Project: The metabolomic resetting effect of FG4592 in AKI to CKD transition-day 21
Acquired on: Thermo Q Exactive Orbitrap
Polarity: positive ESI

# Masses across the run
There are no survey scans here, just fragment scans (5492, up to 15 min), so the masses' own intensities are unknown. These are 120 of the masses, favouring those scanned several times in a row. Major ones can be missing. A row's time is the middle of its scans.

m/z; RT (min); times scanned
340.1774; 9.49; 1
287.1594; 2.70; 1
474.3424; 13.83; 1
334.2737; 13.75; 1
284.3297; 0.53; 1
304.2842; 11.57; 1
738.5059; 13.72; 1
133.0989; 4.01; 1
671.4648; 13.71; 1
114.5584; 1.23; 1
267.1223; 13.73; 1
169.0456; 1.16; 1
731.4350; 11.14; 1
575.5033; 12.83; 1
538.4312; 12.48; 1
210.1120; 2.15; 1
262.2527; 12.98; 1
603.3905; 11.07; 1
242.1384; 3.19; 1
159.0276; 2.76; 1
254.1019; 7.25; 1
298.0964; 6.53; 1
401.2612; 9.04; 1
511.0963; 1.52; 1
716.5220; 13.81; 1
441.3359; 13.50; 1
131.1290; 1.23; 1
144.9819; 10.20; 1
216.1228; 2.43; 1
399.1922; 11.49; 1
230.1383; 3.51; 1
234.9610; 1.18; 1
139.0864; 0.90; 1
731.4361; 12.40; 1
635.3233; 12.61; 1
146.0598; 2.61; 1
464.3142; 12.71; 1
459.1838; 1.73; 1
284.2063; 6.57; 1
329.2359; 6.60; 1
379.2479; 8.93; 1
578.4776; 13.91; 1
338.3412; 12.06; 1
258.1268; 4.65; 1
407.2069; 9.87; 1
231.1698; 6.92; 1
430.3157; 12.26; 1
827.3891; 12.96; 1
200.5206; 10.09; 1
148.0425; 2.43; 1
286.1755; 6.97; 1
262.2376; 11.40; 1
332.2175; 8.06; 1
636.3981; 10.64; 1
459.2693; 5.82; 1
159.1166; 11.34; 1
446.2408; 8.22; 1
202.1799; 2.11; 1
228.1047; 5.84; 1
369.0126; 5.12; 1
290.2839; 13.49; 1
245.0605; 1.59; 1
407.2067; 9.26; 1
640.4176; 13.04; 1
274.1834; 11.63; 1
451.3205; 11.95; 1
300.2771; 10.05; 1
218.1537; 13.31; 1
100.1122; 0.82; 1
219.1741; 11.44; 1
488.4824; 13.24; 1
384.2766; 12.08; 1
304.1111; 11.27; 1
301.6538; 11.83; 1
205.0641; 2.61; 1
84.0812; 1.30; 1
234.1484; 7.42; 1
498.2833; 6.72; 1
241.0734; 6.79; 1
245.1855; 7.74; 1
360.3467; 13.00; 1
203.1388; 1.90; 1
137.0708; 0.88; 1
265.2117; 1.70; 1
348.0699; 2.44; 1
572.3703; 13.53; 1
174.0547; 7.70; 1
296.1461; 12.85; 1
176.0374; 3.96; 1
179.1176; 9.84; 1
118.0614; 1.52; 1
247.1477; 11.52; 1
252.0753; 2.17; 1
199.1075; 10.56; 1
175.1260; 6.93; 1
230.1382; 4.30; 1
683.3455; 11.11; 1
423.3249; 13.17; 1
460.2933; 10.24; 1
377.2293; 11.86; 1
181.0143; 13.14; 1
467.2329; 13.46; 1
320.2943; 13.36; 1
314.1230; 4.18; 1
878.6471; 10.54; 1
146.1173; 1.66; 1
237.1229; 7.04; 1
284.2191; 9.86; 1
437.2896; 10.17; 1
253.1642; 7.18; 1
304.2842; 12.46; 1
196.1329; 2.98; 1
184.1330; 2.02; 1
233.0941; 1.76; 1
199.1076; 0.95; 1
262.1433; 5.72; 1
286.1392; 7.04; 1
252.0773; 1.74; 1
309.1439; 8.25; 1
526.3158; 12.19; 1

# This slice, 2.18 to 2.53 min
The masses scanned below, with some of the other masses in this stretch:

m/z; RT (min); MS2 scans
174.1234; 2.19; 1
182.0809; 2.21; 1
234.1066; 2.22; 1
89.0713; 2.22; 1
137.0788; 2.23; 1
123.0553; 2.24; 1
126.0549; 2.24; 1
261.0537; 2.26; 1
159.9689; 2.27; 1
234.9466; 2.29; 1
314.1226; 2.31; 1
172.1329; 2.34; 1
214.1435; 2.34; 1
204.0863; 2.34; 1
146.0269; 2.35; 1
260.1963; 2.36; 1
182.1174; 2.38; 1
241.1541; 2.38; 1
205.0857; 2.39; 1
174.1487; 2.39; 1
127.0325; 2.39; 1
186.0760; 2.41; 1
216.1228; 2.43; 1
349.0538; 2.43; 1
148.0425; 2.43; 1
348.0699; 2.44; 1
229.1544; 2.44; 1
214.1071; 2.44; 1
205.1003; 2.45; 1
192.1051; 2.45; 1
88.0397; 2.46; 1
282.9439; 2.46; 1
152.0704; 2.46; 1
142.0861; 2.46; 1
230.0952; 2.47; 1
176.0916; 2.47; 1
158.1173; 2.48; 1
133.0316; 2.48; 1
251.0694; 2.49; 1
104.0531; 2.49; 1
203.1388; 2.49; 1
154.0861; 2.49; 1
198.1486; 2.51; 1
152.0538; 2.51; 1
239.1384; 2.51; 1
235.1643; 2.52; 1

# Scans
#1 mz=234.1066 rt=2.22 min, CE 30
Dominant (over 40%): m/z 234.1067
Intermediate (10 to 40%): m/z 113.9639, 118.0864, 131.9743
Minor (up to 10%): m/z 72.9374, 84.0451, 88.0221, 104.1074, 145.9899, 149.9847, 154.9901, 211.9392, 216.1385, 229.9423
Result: Fragments with one fitting formula: 118.0864 C5H12NO2+. No confident formula. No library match.

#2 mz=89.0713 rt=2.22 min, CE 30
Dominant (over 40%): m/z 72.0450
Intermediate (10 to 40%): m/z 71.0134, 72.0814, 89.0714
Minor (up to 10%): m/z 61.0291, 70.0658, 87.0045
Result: C3H9N2O+; most likely C3H8N2O as [M+H]+. No structure assigned. Estimated probability 0.95.
Chance of each structure for C3H8N2O [M+H]+:
- beta-alaninamide, NCCC(N)=O (29%)
- 1,1-Dimethylurea, CN(C)C(N)=O (8%)
- something else (63%)
Peaks:
- 72.0450 C3H6NO+
- 89.0714 C3H9N2O+ (precursor)

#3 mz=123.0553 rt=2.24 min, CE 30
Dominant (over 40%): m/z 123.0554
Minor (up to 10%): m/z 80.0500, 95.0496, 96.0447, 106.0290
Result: Best structure, with high confidence: Nicotinamide, NC(=O)c1cccnc1 (C6H6N2O, [M+H]+). Estimated probability 0.91. Class: Pyridines and derivatives.
Chance of each structure for C6H6N2O [M+H]+:
- Nicotinamide, NC(=O)c1cccnc1 (91%)
- something else (9%)
Peaks:
- 80.0500 C5H6N+
- 96.0447 C5H6NO+
- 106.0290 C6H4NO+
- 123.0554 C6H7N2O+ (precursor)

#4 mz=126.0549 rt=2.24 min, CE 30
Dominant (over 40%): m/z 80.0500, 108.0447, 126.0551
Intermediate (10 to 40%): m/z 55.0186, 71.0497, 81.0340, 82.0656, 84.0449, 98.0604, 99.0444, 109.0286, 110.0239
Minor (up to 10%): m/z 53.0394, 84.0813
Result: Ion formula C6H8NO2+; adduct and structure open. Estimated probability 0.99.
Peaks:
- 53.0394 C4H5+
- 55.0186 C3H3O+
- 71.0497 C4H7O+
- 80.0500 C5H6N+
- 81.0340 C5H5O+
- 82.0656 C5H8N+
- 84.0449 C4H6NO+
- 98.0604 C5H8NO+
- 99.0444 C5H7O2+
- 108.0447 C6H6NO+
- 109.0286 C6H5O2+
- 110.0239 C5H4NO2+
- 126.0551 C6H8NO2+ (precursor)

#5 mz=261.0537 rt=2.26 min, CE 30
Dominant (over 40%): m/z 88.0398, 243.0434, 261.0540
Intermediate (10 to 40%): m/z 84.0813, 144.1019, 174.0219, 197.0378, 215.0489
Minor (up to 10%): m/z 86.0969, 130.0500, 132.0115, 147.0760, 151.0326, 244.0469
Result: Ion formula C9H13N2O5S+; adduct and structure open. Estimated probability 1.00. Class: Carboxylic acids and derivatives.
Peaks:
- 84.0813 C5H10N+
- 88.0398 C3H6NO2+
- 130.0500 C5H8NO3+
- 132.0115 C4H6NO2S+
- 147.0760 C5H11N2O3+
- 151.0326 C7H7N2S+
- 174.0219 C6H8NO3S+
- 197.0378 C8H9N2O2S+
- 215.0489 C8H11N2O3S+
- 243.0434 C9H11N2O4S+
- 261.0540 C9H13N2O5S+ (precursor)

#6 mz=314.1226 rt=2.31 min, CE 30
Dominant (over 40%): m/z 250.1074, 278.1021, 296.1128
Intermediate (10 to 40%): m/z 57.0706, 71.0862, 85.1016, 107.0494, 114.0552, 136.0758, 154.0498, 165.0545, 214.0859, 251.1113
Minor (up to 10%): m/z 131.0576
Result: C14H20NO7+; most likely C14H19NO7 as [M+H]+. No structure assigned. Estimated probability 0.99. Class: Carboxylic acids and derivatives.
Chance of each structure for C14H19NO7 [M+H]+:
- O=C(O)C(Cc1ccc(O)cc1)NCC1(O)OCC(O)C1O (in silico) (8%)
- O=C(O)C(Cc1ccc(O)cc1)NCC(=O)C(O)C(O)CO (in silico) (4%)
- something else (88%)
Peaks:
- 57.0706 C4H9+
- 71.0862 C5H11+
- 85.1016 C6H13+
- 107.0494 C7H7O+
- 114.0552 C5H8NO2+
- 136.0758 C8H10NO+
- 154.0498 C7H8NO3+
- 165.0545 C9H9O3+
- 214.0859 C13H12NO2+
- 250.1074 C13H16NO4+
- 278.1021 C14H16NO5+
- 296.1128 C14H18NO6+

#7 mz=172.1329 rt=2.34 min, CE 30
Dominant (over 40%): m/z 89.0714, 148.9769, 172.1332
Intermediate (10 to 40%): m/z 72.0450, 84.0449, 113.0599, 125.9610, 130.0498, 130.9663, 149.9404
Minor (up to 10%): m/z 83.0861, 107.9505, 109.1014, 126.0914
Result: C9H18NO2+; most likely C9H17NO2 as [M+H]+. No structure assigned. The spectrum may be mixed.

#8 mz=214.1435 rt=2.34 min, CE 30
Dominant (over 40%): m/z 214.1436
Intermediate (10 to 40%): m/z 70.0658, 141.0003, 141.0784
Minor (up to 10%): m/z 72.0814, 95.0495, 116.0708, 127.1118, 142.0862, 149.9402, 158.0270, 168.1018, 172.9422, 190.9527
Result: Best ion formula, uncertain: C11H20NO3+. This ion alone may not settle the call. Estimated probability 0.81.
Peaks:
- 70.0658 C4H8N+
- 72.0814 C4H10N+
- 95.0495 C6H7O+
- 116.0708 C5H10NO2+
- 127.1118 C8H15O+
- 142.0862 C7H12NO2+
- 168.1018 C9H14NO2+
- 214.1436 C11H20NO3+ (precursor)

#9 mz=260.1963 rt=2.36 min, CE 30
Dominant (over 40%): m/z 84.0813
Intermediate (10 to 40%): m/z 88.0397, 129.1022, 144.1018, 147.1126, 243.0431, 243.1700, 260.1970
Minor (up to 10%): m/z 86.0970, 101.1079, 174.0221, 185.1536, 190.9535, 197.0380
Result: Tentatively H-Lys-Leu-OH, CC(C)CC(NC(=O)C(N)CCCCN)C(=O)O or a related isomer (C12H25N3O3, [M+H]+). Estimated probability 0.54. Class: Carboxylic acids and derivatives.
Peaks:
- 84.0813 C5H10N+
- 86.0970 C5H12N+
- 88.0397 C3H6NO2+
- 101.1079 C5H13N2+
- 129.1022 C6H13N2O+
- 144.1018 C7H14NO2+
- 147.1126 C6H15N2O2+
- 185.1536 C11H21O2+
- 243.1700 C12H23N2O3+
- 260.1970 C12H26N3O3+ (precursor)

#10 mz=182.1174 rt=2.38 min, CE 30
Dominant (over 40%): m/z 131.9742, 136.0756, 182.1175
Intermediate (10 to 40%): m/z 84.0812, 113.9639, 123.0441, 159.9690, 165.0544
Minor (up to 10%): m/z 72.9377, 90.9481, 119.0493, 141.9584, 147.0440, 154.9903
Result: Best ion formula, uncertain: C10H16NO2+.

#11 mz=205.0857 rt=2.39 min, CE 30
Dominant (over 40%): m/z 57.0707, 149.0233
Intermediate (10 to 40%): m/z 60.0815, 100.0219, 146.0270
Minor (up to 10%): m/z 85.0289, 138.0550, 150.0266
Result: Ion formula C12H13O3+; adduct and structure open. Estimated probability 0.99.
Chance of each structure for C12H14O4 [M+H-H2O]+:
- Monobutyl phthalate, CCCCOC(=O)c1ccccc1C(=O)O (17%)
- something else (83%)
Peaks:
- 57.0707 C4H9+
- 85.0289 C4H5O2+
- 149.0233 C8H5O3+

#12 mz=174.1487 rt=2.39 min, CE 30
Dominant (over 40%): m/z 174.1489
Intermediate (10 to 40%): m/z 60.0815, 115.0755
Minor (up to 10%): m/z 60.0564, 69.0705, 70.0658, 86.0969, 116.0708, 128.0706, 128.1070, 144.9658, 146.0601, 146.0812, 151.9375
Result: Ion formula C9H20NO2+; adduct and structure open. Estimated probability 0.99.
Chance of each structure for C9H20NO2 [M]+:
- [(2R)-2-hydroxy-4-oxohexyl]-trimethylazanium, CCC(=O)CC(O)C[N+](C)(C)C (38%)
- Muscarine, CC1OC(C[N+](C)(C)C)CC1O (7%)
- something else (55%)
Peaks:
- 60.0815 C3H10N+
- 69.0705 C5H9+
- 70.0658 C4H8N+
- 86.0969 C5H12N+
- 115.0755 C6H11O2+
- 116.0708 C5H10NO2+
- 128.1070 C7H14NO+
- 174.1489 C9H20NO2+ (precursor)

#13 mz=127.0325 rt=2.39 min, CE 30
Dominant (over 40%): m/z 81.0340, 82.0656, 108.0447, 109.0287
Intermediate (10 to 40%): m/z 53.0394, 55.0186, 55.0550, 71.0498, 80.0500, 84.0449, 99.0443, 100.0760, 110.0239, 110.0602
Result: Fragments with one fitting formula: 80.0500 C5H6N+. No confident formula. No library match. The spectrum may be mixed.

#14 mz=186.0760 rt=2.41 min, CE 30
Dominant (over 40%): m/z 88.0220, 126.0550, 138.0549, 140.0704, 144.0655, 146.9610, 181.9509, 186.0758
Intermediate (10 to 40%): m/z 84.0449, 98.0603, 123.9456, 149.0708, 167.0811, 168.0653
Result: Ion formula C8H12NO4+; adduct and structure open. Estimated probability 1.00.
Chance of each structure:
- N-Acetyl-D-Mannosamine, CC(=O)NC(C=O)C(O)C(O)C(O)CO as [M+H-2H2O]+ (12%)
- CC(=O)NC1C2OCC(O2)C(O)C1O as [M+H-H2O]+ (11%)
- N-acetylglucosamine, CC(=O)NC1C(O)OC(CO)C(O)C1O as [M+H-2H2O]+ (10%)
- something else (67%)
Peaks:
- 84.0449 C4H6NO+
- 98.0603 C5H8NO+
- 126.0550 C6H8NO2+
- 138.0549 C7H8NO2+
- 140.0704 C7H10NO2+
- 144.0655 C6H10NO3+
- 168.0653 C8H10NO3+
- 186.0758 C8H12NO4+ (precursor)

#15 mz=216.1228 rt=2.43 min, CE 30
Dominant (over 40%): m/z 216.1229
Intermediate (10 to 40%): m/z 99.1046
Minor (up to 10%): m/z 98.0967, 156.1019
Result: Ion formula C10H18NO4+; adduct and structure open. Estimated probability 0.98.
Chance of each structure for C10H17NO4 [M+H]+:
- 2-[1-(4-methylpiperidin-1-yl)oxyethenoxy]acetic acid, C=C(OCC(=O)O)ON1CCC(C)CC1 (14%)
- something else (86%)
Peaks:
- 98.0967 C6H12N+
- 156.1019 C8H14NO2+
- 216.1229 C10H18NO4+ (precursor)

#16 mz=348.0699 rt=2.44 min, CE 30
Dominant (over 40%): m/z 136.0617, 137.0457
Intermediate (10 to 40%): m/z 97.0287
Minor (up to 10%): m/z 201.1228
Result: Likely adenosine 5'-monophosphate, Nc1ncnc2c1ncn2C1OC(COP(=O)(O)O)C(O)C1O or a close isomer (C10H14N5O7P, [M+H]+). Estimated probability 0.88. Class: Purine nucleotides.
Chance of each structure for C10H14N5O7P [M+H]+:
- adenosine 5'-monophosphate, Nc1ncnc2c1ncn2C1OC(COP(=O)(O)O)C(O)C1O (41%)
- 2'-Adenylic acid, Nc1ncnc2c1ncn2C1OC(CO)C(O)C1OP(=O)(O)O (19%)
- 3'-AMP, Nc1ncnc2c1ncn2C1OC(CO)C(OP(=O)(O)O)C1O (16%)
- N=c1ncn(C2OC(COP(=O)(O)O)C(O)C2O)c2nc[nH]c12 (5%)
- something else (19%)
Peaks:
- 97.0287 C5H5O2+

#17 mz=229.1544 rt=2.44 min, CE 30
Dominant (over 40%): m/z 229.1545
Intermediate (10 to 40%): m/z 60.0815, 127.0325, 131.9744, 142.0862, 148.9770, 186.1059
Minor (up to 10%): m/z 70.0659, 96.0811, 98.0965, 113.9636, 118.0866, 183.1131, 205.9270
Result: Best ion formula, uncertain: C11H21N2O3+. The call may need more than this one scan.

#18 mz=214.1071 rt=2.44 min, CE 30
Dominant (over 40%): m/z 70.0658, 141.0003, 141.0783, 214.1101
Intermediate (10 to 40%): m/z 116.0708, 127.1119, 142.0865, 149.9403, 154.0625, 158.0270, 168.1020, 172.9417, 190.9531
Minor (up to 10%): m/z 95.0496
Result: C10H16NO4+; most likely C10H15NO4 as [M+H]+. No structure assigned. Estimated probability 0.94. Class: Carboxylic acids and derivatives.
Peaks:
- 70.0658 C4H8N+
- 95.0496 C6H7O+
- 116.0708 C5H10NO2+
- 127.1119 C8H15O+
- 142.0865 C7H12NO2+
- 154.0625 C8H10O3+•
- 168.1020 C9H14NO2+
- 214.1101 C10H16NO4+ (precursor)

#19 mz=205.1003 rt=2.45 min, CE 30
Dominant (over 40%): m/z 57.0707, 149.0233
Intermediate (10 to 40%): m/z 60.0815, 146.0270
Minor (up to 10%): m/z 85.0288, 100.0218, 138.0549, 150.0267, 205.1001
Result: Fragments with one fitting formula: 85.0288 C4H5O2+, 60.0815 C3H10N+. No confident formula. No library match. The spectrum may be mixed.

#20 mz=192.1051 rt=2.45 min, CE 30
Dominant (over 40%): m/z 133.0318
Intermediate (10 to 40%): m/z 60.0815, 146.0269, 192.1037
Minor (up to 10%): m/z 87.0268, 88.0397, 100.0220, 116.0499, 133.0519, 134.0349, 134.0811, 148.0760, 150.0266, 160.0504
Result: Best ion formula, uncertain: C8H18NO2S+. Estimated probability 0.51.
Peaks:
- 60.0815 C3H10N+
- 87.0268 C4H7S+
- 88.0397 C3H6NO2+
- 100.0220 C4H6NS+
- 133.0318 C5H9O2S+
- 192.1037 C8H18NO2S+ (precursor)

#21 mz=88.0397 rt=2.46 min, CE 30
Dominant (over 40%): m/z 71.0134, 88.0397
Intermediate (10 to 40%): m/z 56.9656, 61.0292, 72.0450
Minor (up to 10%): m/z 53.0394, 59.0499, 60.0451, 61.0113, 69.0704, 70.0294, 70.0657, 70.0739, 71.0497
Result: Neutral losses: NH3 to 71.0134, HCN to 61.0292. Fragments with one fitting formula: 72.0450 C3H6NO+, 71.0134 C3H3O2+, 70.0294 C3H4NO+, 61.0292 C2H5O2+, 60.0451 C2H6NO+. No confident formula. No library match.

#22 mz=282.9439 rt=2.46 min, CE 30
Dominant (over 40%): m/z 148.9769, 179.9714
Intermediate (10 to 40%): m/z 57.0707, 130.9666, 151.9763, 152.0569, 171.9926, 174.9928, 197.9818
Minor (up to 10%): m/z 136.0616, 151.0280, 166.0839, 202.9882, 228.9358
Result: Probably not a sample metabolite as such: iron adduct ion, FeC5H9NO7S+. Estimated probability 0.69.

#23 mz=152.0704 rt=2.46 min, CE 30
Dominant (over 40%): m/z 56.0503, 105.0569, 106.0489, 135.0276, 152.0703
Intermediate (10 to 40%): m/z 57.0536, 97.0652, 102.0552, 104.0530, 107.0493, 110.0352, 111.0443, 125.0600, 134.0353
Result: Ion formula C8H10NO2+; adduct and structure open. The spectrum may be mixed.

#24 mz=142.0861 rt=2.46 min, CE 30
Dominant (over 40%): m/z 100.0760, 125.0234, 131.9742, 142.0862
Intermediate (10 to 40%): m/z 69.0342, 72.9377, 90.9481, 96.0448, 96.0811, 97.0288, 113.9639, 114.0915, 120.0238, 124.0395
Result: Ion formula C7H12NO2+; adduct and structure open. The spectrum may be mixed.

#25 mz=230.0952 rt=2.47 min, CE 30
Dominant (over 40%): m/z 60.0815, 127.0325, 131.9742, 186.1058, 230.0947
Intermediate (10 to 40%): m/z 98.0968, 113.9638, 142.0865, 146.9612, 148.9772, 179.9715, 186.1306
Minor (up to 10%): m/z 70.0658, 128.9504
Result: Ion formula C9H16N3O2S+; adduct and structure open. Estimated probability 0.99. Class: Carboxylic acids and derivatives.
Peaks:
- 60.0815 C3H10N+
- 70.0658 C4H8N+
- 98.0968 C6H12N+
- 113.9638 C3NO2S+
- 127.0325 C5H7N2S+
- 142.0865 C7H12NO2+
- 186.1058 C8H16N3S+
- 230.0947 C9H16N3O2S+ (precursor)

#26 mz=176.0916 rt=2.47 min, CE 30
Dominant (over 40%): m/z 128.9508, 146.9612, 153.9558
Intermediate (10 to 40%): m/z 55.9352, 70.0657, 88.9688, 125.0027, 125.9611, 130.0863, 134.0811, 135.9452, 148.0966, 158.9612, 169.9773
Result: C7H14NO4+; most likely C7H13NO4 as [M+H]+. No structure assigned. Some main peaks are unassigned, so the spectrum may be mixed. The spectrum may be mixed.

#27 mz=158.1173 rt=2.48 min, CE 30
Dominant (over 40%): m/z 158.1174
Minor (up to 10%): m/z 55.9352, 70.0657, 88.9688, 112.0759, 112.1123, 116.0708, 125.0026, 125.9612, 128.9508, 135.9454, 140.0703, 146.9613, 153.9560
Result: C8H16NO2+; most likely C8H15NO2 as [M+H]+. No structure assigned.

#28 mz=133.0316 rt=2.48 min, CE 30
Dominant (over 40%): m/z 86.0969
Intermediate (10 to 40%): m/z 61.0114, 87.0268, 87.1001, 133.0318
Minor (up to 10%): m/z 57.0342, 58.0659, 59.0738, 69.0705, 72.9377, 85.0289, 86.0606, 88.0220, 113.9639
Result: Neutral losses: CH2O2 to 87.0268. Fragments with one fitting formula: 85.0289 C4H5O2+, 69.0705 C5H9+. No confident formula. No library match.

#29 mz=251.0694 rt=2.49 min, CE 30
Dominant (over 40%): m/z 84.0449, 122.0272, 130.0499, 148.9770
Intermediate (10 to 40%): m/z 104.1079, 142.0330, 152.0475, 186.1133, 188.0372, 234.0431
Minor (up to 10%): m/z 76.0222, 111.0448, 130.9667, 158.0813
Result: Likely gamma-Glutamylcysteine, NC(CCC(=O)NC(CS)C(=O)O)C(=O)O (C8H14N2O5S, [M+H]+). Estimated probability 0.76. Class: Carboxylic acids and derivatives.
Chance of each structure for C8H14N2O5S [M+H]+:
- gamma-Glutamylcysteine, NC(CCC(=O)NC(CS)C(=O)O)C(=O)O (76%)
- something else (24%)
Peaks:
- 76.0222 C2H6NS+
- 84.0449 C4H6NO+
- 104.1079 C5H14NO+
- 111.0448 C6H7O2+
- 122.0272 C3H8NO2S+
- 130.0499 C5H8NO3+
- 142.0330 C6H8NOS+
- 152.0475 C8H8O3+•
- 158.0813 C7H12NO3+
- 188.0372 C7H10NO3S+
- 234.0431 C8H12NO5S+

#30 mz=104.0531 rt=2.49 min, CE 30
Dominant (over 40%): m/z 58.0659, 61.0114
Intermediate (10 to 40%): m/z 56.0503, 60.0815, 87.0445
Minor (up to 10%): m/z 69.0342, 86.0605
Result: Ion formula C4H10NS+; adduct and structure open. Possibly formed in the source. Estimated probability 1.00.
Peaks:
- 56.0503 C3H6N+
- 58.0659 C3H8N+
- 60.0815 C3H10N+
- 61.0114 C2H5S+

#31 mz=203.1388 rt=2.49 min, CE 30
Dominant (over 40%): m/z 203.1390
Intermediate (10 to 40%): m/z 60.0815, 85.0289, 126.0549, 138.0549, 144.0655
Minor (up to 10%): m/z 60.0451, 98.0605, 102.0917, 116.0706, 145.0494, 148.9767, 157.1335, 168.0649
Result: Ion formula C9H19N2O3+; adduct and structure open. Estimated probability 1.00.
Peaks:
- 60.0451 C2H6NO+
- 60.0815 C3H10N+
- 85.0289 C4H5O2+
- 98.0605 C5H8NO+
- 102.0917 C5H12NO+
- 116.0706 C5H10NO2+
- 126.0549 C6H8NO2+
- 144.0655 C6H10NO3+
- 157.1335 C8H17N2O+
- 203.1390 C9H19N2O3+ (precursor)

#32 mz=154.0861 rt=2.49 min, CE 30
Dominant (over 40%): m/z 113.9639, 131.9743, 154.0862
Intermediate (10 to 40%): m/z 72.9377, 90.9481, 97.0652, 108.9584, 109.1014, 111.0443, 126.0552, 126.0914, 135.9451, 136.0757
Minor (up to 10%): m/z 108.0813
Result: Best ion formula, uncertain: C8H12NO2+. The spectrum may be mixed.

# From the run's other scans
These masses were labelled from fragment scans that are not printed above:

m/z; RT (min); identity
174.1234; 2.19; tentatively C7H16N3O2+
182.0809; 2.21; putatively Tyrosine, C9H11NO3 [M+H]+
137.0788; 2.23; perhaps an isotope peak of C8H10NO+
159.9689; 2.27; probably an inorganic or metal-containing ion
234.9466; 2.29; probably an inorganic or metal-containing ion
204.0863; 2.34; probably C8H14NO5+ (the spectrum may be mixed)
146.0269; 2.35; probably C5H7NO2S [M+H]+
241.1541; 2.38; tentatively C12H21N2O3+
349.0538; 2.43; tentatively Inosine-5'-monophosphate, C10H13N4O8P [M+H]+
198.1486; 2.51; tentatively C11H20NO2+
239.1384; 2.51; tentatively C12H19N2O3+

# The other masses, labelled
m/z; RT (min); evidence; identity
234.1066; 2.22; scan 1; not assigned
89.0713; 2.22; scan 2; probably C3H8N2O [M+H]+
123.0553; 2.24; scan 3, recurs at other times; Nicotinamide, C6H6N2O [M+H]+ (perhaps background, or a peak's tail)
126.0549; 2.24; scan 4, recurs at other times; C6H8NO2+ (perhaps background, or a peak's tail)
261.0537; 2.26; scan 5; C9H13N2O5S+
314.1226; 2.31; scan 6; probably C14H19NO7 [M+H]+
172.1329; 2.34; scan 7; probably C9H17NO2 [M+H]+ (the spectrum may be mixed)
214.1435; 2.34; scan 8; tentatively C11H20NO3+
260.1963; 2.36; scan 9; tentatively H-Lys-Leu-OH or an isomer, C12H25N3O3 [M+H]+
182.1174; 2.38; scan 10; tentatively C10H16NO2+
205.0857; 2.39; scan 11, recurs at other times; C12H13O3+ (perhaps background, or a peak's tail)
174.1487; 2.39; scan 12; C9H20NO2+
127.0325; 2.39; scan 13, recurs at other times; not assigned (perhaps background, or a peak's tail)
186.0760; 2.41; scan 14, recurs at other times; C8H12NO4+ (perhaps background, or a peak's tail)
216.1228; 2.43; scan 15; C10H18NO4+
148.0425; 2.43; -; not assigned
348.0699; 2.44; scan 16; likely adenosine 5'-monophosphate or an isomer, C10H14N5O7P [M+H]+
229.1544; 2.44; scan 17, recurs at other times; tentatively C11H21N2O3+ (perhaps background, or a peak's tail)
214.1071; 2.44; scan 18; probably C10H15NO4 [M+H]+
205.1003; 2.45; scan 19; not assigned
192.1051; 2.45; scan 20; tentatively C8H18NO2S+
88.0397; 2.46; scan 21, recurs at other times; not assigned (perhaps background, or a peak's tail)
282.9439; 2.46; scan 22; probably an iron adduct ion
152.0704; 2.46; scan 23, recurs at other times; probably C8H10NO2+ (the spectrum may be mixed) (perhaps background, or a peak's tail)
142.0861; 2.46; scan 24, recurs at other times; probably C7H12NO2+ (the spectrum may be mixed) (perhaps background, or a peak's tail)
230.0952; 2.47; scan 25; C9H16N3O2S+
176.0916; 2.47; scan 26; probably C7H13NO4 [M+H]+ (the spectrum may be mixed)
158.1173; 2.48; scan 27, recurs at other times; probably C8H15NO2 [M+H]+ (perhaps background, or a peak's tail)
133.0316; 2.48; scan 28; not assigned
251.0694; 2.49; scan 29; likely gamma-Glutamylcysteine, C8H14N2O5S [M+H]+
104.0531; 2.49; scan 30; C4H10NS+
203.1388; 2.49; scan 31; C9H19N2O3+
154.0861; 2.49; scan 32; tentatively C8H12NO2+ (the spectrum may be mixed)
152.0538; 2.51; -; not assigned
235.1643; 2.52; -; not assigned